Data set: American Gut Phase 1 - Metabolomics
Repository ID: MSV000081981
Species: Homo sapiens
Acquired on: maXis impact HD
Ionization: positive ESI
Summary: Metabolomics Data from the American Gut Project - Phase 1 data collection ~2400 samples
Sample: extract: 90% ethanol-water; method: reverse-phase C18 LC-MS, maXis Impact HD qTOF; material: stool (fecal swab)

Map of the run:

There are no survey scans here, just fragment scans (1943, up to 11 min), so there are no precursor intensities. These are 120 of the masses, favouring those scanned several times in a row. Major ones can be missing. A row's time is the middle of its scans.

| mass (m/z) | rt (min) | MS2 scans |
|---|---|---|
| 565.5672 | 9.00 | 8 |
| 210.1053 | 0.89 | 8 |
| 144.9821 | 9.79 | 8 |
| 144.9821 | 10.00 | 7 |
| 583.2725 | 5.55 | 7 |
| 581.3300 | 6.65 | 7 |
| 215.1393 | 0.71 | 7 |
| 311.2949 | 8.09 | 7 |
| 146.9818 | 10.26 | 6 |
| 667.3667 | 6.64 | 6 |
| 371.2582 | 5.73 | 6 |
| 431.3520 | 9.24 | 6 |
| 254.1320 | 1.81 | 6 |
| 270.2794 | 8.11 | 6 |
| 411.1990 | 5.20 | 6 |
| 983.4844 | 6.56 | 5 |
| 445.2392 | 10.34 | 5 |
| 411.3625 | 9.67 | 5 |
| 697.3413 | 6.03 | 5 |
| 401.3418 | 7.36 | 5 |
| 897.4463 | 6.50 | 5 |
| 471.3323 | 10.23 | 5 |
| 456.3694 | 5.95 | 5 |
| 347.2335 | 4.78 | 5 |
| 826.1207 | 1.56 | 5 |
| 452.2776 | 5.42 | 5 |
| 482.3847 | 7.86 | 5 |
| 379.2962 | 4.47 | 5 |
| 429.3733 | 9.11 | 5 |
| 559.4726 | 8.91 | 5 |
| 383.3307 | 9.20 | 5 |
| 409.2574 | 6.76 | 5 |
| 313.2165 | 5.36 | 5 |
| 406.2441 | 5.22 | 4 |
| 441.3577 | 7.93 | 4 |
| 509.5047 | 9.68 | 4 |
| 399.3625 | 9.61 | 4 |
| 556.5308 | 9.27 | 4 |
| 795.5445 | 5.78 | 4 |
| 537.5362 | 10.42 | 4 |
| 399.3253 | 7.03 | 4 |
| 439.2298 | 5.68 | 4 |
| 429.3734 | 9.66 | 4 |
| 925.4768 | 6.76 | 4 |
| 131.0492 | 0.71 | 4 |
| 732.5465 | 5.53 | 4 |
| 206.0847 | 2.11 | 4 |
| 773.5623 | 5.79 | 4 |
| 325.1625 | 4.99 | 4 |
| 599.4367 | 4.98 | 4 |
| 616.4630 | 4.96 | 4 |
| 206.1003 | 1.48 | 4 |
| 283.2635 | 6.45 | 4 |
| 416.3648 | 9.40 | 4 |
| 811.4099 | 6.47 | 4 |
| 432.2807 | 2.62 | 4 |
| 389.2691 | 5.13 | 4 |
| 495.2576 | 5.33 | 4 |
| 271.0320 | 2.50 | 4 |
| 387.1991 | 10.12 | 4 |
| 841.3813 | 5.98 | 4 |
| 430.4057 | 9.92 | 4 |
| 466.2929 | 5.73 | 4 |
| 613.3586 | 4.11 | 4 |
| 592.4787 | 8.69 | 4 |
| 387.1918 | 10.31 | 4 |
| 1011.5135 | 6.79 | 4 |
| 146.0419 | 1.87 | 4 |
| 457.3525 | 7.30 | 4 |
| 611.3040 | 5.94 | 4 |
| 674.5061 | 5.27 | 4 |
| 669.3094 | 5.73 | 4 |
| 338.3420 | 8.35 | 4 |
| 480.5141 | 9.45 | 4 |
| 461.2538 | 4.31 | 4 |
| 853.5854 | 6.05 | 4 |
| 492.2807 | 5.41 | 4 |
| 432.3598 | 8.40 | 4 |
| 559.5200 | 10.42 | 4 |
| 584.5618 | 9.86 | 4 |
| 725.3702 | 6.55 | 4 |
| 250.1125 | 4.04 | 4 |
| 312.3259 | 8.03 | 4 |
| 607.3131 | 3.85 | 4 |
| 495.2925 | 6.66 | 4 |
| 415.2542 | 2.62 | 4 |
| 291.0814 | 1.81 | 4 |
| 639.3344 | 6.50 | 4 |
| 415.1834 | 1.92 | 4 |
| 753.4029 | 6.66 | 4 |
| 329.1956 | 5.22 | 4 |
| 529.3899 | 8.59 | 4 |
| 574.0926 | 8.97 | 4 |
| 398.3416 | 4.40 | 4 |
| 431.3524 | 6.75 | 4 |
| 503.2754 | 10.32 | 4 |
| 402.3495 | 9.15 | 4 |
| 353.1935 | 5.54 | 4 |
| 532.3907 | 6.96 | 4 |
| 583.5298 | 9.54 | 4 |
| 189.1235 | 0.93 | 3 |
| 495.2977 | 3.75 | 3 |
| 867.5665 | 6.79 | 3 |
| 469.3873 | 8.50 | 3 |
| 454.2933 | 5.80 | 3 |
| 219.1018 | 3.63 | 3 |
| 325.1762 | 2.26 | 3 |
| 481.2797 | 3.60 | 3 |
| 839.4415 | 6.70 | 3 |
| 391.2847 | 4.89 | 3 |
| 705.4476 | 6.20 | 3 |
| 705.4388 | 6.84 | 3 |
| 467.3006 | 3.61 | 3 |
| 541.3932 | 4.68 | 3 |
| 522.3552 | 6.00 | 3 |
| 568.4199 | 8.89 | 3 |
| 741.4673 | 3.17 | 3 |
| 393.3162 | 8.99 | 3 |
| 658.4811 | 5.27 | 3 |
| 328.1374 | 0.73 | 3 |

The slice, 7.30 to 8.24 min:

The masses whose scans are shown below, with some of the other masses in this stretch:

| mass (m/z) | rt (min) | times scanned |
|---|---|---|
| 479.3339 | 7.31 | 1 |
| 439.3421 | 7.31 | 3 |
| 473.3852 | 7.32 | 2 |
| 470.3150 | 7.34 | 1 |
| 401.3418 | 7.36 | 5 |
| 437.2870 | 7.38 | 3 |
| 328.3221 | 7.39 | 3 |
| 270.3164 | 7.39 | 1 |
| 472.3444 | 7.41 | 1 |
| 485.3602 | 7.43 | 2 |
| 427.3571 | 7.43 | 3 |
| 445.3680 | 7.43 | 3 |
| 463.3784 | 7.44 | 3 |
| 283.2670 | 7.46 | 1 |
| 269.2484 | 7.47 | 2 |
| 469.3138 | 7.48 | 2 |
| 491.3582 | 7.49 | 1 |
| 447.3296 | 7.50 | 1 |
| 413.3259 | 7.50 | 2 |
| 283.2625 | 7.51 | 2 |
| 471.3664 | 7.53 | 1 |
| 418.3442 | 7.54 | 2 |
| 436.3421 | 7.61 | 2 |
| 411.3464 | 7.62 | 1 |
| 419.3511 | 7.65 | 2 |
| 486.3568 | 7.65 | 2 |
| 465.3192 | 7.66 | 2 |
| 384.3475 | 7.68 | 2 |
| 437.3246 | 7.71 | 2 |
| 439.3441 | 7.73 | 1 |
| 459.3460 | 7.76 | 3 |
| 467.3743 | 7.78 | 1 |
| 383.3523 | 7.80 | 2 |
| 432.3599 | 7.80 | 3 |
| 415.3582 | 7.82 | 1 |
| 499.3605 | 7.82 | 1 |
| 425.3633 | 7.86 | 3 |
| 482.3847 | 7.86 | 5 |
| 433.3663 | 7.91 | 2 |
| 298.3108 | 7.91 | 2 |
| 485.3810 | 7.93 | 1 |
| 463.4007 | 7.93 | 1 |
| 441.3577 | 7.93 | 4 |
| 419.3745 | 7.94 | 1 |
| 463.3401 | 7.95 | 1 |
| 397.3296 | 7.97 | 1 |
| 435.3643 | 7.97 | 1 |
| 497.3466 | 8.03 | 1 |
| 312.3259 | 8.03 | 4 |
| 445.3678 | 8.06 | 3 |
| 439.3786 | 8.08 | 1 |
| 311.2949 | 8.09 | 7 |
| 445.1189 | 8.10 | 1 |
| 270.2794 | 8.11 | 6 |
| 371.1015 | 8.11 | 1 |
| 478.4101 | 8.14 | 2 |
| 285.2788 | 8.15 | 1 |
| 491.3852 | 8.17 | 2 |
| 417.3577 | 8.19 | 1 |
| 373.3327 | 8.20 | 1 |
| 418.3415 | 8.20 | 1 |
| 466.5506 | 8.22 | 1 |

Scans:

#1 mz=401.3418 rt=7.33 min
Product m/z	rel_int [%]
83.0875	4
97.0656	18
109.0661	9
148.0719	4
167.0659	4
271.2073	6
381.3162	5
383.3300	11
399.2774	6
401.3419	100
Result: Ion formula probably C27H45O2+.

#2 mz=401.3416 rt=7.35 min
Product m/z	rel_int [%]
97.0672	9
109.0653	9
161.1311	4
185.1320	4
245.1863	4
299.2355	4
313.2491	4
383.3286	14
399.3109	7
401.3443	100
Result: By mass alone: 109.0653 C7H9O+.

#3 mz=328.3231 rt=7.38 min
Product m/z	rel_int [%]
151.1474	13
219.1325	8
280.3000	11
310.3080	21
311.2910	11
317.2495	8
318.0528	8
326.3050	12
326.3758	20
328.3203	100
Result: Ion formula C20H42NO2+; adduct and structure open. A better scan would help confirm this.

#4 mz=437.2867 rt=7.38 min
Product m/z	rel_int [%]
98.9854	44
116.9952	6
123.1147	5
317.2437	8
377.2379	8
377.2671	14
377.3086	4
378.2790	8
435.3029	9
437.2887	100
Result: Ion formula probably C25H41O6+. A better scan would help confirm this.

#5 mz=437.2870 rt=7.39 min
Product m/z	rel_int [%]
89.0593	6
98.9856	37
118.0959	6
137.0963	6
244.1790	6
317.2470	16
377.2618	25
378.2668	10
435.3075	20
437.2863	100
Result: Ion formula probably C25H41O6+. A better scan would help confirm this.

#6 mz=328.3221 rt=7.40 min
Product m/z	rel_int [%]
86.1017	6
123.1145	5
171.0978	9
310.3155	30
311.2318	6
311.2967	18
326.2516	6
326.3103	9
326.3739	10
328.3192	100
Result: Ion formula C20H42NO2+; adduct and structure open.

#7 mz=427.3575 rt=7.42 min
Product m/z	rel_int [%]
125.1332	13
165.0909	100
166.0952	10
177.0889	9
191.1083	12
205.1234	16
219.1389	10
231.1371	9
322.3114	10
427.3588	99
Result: Ion C29H47O2+, likely [M+H]+ of C29H46O2; structure open. (p = 0.85). Class: Prenol lipids.
Annotated peaks: 125.1332 = C9H17+; 165.0909 = C10H13O2+; 219.1389 = C14H19O2+; 231.1371 = C15H19O2+ loss of C14H28; 427.3588 = precursor

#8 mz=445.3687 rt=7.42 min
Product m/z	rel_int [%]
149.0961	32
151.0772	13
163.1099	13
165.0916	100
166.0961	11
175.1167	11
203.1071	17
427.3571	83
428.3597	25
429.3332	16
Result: Ion formula probably C29H49O3+. (p = 0.84). Class: Prenol lipids.
Annotated peaks: 149.0961 = C10H13O+; 165.0916 = C10H13O2+; 203.1071 = C13H15O2+; 427.3571 = C29H47O2+ loss of H2O; 429.3332 = C28H45O3+ loss of CH4

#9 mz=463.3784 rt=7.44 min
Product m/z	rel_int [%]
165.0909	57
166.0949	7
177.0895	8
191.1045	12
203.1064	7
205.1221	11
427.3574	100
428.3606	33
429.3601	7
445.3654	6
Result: Tentatively Cc1c(C)c2c(c(C)c1O)CCC(C)(CCCC(C)CCCC(C)(O)CCCC(C)(C)O)O2 or a related isomer (C29H50O4, [M+H]+). (p = 0.51). Class: Prenol lipids.
Chance of each structure for C29H50O4 [M+H]+: Cc1c(C)c2c(c(C)c1O)CCC(C)(CCCC(C)CCCC(C)(O)CCCC(C)(C)O)O2 (0.37); CC1=C(C)C(=O)C(CCC(C)(O)CCCC(C)CCCC(C)CCCC(C)(C)O)=C(C)C1=O (0.10); Cc1c(C)c2c(c(C)c1O)CCC(C)(CCCC(C)CC(O)CC(C)CCCC(C)(C)O)O2 (0.09); Cc1c(C)c2c(c(C)c1O)CC(O)C(C)(CCCC(C)CCCC(C)CCCC(C)CO)O2 (in silico) (0.04); other (0.40)
Annotated peaks: 165.0909 = C10H13O2+; 203.1064 = C13H15O2+; 205.1221 = C13H17O2+; 427.3574 = C29H47O2+ loss of 2 H2O; 445.3654 = C29H49O3+ loss of H2O

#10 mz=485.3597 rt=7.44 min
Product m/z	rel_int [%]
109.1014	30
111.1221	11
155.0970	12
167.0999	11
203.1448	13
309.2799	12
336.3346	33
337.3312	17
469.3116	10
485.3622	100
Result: Comes out with scan 9, and together they fit one molecule, C29H50O4, as [M+H]+ there and [M+Na]+ here. Without that clue: Ion formula probably C31H49O4+. A better scan would help confirm this.

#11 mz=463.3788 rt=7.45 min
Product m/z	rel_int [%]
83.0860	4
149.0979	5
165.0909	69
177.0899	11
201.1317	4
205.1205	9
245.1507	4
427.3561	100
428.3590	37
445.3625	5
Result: Ion formula C29H51O4+; adduct and structure open. A better scan would help confirm this. (p = 0.93).
Annotated peaks: 165.0909 = C10H13O2+; 177.0899 = C11H13O2+; 427.3561 = C29H47O2+ loss of 2 H2O

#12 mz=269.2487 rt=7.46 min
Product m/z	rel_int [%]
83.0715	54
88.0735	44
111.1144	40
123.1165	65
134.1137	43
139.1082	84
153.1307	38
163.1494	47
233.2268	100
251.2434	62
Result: Mass differences fit 2 H2O to 233.2268. By mass alone: 123.1165 C9H15+.

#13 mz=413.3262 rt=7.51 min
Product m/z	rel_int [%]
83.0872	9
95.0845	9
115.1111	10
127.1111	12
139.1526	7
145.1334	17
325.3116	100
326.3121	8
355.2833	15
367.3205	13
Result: Ion formula probably C24H45O5+.

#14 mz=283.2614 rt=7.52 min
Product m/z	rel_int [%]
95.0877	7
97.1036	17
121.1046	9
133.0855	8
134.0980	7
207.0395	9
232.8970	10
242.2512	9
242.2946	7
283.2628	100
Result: Ion formula C18H35O2+; adduct and structure open. A better scan would help confirm this.

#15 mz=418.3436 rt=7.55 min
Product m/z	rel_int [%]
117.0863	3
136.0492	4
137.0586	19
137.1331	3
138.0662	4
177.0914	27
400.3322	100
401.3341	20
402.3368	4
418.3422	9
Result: Ion formula probably C25H44N3O2+. A better scan would help confirm this. (p = 0.79).
Annotated peaks: 137.0586 = C8H9O2+; 177.0914 = C11H13O2+; 400.3322 = C25H42N3O+ loss of H2O; 418.3422 = precursor

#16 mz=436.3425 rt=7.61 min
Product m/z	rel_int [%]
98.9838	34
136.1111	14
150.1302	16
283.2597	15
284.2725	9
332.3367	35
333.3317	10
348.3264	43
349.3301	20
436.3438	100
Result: Ion formula probably C26H46NO4+.

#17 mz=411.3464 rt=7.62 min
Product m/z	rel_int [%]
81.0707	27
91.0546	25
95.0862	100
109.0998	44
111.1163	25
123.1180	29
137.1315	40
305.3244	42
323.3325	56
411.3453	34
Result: Ion formula probably C25H47O4+.

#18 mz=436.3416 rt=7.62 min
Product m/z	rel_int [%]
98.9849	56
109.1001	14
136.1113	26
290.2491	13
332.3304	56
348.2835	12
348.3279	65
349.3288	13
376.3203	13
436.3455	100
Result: Mass differences fit C2H4O2 to 376.3203. By mass alone: 136.1113 C9H14N+.

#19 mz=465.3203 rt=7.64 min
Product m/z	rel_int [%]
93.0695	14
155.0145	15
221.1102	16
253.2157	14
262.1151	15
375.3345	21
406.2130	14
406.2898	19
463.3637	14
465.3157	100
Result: Ion formula probably C25H46NaO6+. A better scan would help confirm this.

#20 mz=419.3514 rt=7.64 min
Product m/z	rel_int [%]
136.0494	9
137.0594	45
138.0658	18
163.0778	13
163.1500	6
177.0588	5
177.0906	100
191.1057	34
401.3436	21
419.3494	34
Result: Candidate ion formulas, none certain: C27H47O3+, score 0.88. If C27H47O3+: fragments: 191.1057 C12H15O2+, 177.0906 C11H13O2+, 137.0594 C8H9O2+.

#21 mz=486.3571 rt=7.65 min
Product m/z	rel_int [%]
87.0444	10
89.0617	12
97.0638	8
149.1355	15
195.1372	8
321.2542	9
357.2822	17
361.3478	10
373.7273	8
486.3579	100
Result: Ion formula probably C30H48NO4+. A better scan would help confirm this.

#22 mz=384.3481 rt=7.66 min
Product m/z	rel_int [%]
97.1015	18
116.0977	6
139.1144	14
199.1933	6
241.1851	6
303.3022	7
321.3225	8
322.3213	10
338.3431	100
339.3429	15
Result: Ion formula probably C23H46NO3+. (p = 0.87).
Annotated peaks: 97.1015 = C7H13+; 303.3022 = C22H39+; 338.3431 = C22H44NO+ loss of CH2O2

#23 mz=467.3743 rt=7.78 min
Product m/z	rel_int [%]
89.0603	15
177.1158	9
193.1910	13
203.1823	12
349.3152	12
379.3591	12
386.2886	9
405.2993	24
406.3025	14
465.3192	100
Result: By mass alone: 89.0603 C4H9O2+. Commonly read as 89.0603 (polyethylene glycol unit), though other structures fit.

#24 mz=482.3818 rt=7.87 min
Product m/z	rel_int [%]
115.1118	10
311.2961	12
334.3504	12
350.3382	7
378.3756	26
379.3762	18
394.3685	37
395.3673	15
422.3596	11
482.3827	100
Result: Mass differences fit C2H4O2 to 422.3596, C5H8O4 to 350.3382. By mass alone: 115.1118 C7H15O+.

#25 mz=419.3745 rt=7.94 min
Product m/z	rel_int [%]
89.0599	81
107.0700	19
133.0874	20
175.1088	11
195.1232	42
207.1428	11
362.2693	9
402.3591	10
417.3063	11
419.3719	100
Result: Tentatively 2-[2-[2-(2-hexadecoxyethoxy)ethoxy]ethoxy]ethanol, CCCCCCCCCCCCCCCCOCCOCCOCCOCCO or a related isomer (C24H50O5, [M+H]+). A better scan would help confirm this. (p = 0.62).
Annotated peaks: 107.0700 = C4H11O3+; 195.1232 = C8H19O5+; 419.3719 = precursor

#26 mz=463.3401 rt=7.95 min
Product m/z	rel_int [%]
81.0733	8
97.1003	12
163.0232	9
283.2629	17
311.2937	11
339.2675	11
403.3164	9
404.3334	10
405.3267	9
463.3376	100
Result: Comes out with scan 25, and together they fit one molecule, C24H50O5, as [M+H]+ there and [M+2Na-H]+ here. From this scan alone: Ion formula probably C26H48NaO5+. This ion alone may not settle the call.

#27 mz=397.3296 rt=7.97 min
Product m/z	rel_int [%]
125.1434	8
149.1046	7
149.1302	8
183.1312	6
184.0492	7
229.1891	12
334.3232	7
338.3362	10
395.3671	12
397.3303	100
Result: Ion formula probably C22H46NaO4+. This ion alone may not settle the call.

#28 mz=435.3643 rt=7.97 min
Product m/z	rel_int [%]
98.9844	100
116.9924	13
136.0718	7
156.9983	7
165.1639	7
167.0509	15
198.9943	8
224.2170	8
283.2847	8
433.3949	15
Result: By mass alone: 165.1639 C12H21+.

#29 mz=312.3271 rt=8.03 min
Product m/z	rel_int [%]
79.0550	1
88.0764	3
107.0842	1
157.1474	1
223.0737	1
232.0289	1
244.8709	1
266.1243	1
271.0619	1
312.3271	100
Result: Ion formula C20H42NO+; adduct and structure open. A better scan would help confirm this.

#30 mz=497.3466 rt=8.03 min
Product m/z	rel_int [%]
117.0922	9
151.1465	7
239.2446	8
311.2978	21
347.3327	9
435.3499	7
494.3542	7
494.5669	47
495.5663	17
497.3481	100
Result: Not annotated.

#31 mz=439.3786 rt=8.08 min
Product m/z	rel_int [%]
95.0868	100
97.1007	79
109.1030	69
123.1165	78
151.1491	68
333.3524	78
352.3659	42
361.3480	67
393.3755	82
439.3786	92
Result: Ion formula probably C27H51O4+.

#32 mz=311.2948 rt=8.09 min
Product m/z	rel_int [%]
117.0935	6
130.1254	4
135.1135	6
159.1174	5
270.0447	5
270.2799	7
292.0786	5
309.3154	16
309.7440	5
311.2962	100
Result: Unassigned.

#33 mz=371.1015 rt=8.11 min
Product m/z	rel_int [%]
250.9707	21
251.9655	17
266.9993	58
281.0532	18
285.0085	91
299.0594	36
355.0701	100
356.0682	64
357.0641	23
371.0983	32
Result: No confident match or formula.

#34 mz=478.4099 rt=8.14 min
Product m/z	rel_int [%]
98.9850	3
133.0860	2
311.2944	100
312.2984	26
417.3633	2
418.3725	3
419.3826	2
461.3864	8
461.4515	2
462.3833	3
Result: Ion formula C26H56NO6+; adduct and structure open. Some main peaks are unassigned, so the spectrum may be mixed.

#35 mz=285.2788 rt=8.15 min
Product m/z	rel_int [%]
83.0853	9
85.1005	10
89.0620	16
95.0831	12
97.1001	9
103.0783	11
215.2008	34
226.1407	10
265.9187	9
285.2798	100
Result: Tentatively ethyl hexadecanoate, CCCCCCCCCCCCCCCC(=O)OCC or a related isomer (C18H36O2, [M+H]+).

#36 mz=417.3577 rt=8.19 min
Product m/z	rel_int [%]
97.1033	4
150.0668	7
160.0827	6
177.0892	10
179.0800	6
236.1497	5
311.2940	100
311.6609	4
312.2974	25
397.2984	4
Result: Ion formula probably C24H49O5+. A better scan would help confirm this. (p = 0.69).
Chance of each structure for C24H48O5 [M+H]+: 2-[2-(2-hydroxyethoxy)ethoxy]ethyl octadecanoate, CCCCCCCCCCCCCCCCCC(=O)OCCOCCOCCO (0.18); 2-[2-(2-hydroxyethoxy)ethoxy]ethyl 16-methylheptadecanoate, CC(C)CCCCCCCCCCCCCCC(=O)OCCOCCOCCO (0.16); other (0.66)
Annotated peaks: 311.2940 = C20H39O2+ loss of C4H10O3

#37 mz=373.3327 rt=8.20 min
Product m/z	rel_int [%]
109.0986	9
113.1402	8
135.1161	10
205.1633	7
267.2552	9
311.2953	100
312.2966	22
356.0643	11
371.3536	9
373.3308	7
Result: Ion formula probably C22H45O4+. (p = 0.58).
Chance of each structure for C22H44O4 [M+H]+: 2-(2-hydroxyethoxy)ethyl octadecanoate, CCCCCCCCCCCCCCCCCC(=O)OCCOCCO (0.38); 2-(2-hydroxyethoxy)ethyl 16-methylheptadecanoate, CC(C)CCCCCCCCCCCCCCC(=O)OCCOCCO (0.07); other (0.55)
Annotated peaks: 135.1161 = C10H15+; 311.2953 = C20H39O2+ loss of C2H6O2; 373.3308 = precursor

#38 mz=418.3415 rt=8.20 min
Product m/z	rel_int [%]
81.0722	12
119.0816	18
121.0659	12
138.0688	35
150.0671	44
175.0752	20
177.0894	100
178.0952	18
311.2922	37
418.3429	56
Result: Candidate ion formulas, none certain: C25H44N3O2+, score 0.26.

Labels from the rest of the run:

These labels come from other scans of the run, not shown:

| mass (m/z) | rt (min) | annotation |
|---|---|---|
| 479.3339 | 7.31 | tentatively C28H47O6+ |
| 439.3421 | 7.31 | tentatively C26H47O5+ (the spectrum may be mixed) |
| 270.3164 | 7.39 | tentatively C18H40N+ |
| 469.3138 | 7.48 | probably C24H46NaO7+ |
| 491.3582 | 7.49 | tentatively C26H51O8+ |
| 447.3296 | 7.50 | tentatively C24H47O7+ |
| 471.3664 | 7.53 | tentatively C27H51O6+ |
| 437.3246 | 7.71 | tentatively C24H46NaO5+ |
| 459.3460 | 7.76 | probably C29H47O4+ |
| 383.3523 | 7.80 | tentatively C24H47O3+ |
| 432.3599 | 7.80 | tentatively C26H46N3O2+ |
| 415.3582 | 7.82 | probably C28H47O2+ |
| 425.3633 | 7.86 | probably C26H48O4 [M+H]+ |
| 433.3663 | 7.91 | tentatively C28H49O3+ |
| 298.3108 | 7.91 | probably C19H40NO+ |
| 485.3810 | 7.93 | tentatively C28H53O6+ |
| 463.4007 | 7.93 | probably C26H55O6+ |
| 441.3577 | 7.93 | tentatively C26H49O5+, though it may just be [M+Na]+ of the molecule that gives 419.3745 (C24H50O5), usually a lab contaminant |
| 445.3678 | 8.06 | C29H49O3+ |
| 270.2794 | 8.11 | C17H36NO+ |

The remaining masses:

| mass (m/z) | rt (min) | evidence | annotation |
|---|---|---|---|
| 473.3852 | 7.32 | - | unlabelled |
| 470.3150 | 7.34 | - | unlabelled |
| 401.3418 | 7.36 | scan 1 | tentatively C27H45O2+ |
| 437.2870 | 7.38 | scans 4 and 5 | tentatively C25H41O6+ |
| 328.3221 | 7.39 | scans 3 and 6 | probably C20H42NO2+ |
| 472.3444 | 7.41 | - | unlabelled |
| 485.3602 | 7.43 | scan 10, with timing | tentatively C31H49O4+, though it may just be [M+Na]+ of the molecule that gives 463.3784 (C29H50O4) |
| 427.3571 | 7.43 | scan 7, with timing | probably [M+H-2H2O]+ of the molecule that gives 463.3784 (C29H50O4) |
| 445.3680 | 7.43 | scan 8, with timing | probably [M+H-H2O]+ of the molecule that gives 463.3784 (C29H50O4) |
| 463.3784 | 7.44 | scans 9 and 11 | tentatively Cc1c(C)c2c(c(C)c1O)CCC(C)(CCCC(C)CCCC(C)(O)CCCC(C)(C)O)O2 or an isomer, C29H50O4 [M+H]+ |
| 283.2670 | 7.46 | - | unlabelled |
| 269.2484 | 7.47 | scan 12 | unlabelled |
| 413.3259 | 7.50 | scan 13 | tentatively C24H45O5+ |
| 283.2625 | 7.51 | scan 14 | probably C18H35O2+ |
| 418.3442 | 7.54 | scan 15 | tentatively C25H44N3O2+ |
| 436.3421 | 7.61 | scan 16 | tentatively C26H46NO4+ |
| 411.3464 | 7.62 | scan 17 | tentatively C25H47O4+ |
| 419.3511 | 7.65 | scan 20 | unlabelled |
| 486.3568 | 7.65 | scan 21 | tentatively C30H48NO4+ |
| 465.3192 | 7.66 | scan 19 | tentatively C25H46NaO6+ |
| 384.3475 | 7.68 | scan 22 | tentatively C23H46NO3+ |
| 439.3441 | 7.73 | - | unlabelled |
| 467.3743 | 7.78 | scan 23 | unlabelled |
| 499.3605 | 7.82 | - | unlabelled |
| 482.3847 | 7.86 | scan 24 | unlabelled |
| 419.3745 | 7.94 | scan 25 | tentatively 2-[2-[2-(2-hexadecoxyethoxy)ethoxy]ethoxy]ethanol or an isomer, C24H50O5 [M+H]+, usually a lab contaminant |
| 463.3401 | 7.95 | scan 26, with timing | tentatively C26H48NaO5+, though it may just be [M+2Na-H]+ of the molecule that gives 419.3745 (C24H50O5), usually a lab contaminant |
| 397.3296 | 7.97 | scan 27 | tentatively C22H46NaO4+ |
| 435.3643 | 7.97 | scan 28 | unlabelled |
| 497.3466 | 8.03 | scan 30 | unlabelled |
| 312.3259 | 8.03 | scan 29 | probably C20H42NO+ |
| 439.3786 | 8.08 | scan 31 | tentatively C27H51O4+ |
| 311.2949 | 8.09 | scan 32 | unlabelled |
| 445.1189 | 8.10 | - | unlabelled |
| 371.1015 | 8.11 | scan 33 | unlabelled |
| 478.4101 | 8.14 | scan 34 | probably C26H56NO6+ (the spectrum may be mixed) |
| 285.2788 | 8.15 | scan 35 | tentatively ethyl hexadecanoate or an isomer, C18H36O2 [M+H]+ |
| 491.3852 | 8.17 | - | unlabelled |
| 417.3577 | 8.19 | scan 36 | tentatively C24H49O5+ |
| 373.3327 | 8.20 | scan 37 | tentatively C22H45O4+ |
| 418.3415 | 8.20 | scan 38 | unlabelled |
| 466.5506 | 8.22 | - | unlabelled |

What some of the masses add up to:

- At 7.44 min, 3 masses probably come from one molecule, tentatively Cc1c(C)c2c(c(C)c1O)CCC(C)(CCCC(C)CCCC(C)(O)CCCC(C)(C)O)O2 or an isomer (C29H50O4): 463.3784 [M+H]+, 445.3680 [M+H-H2O]+ and 427.3571 [M+H-2H2O]+.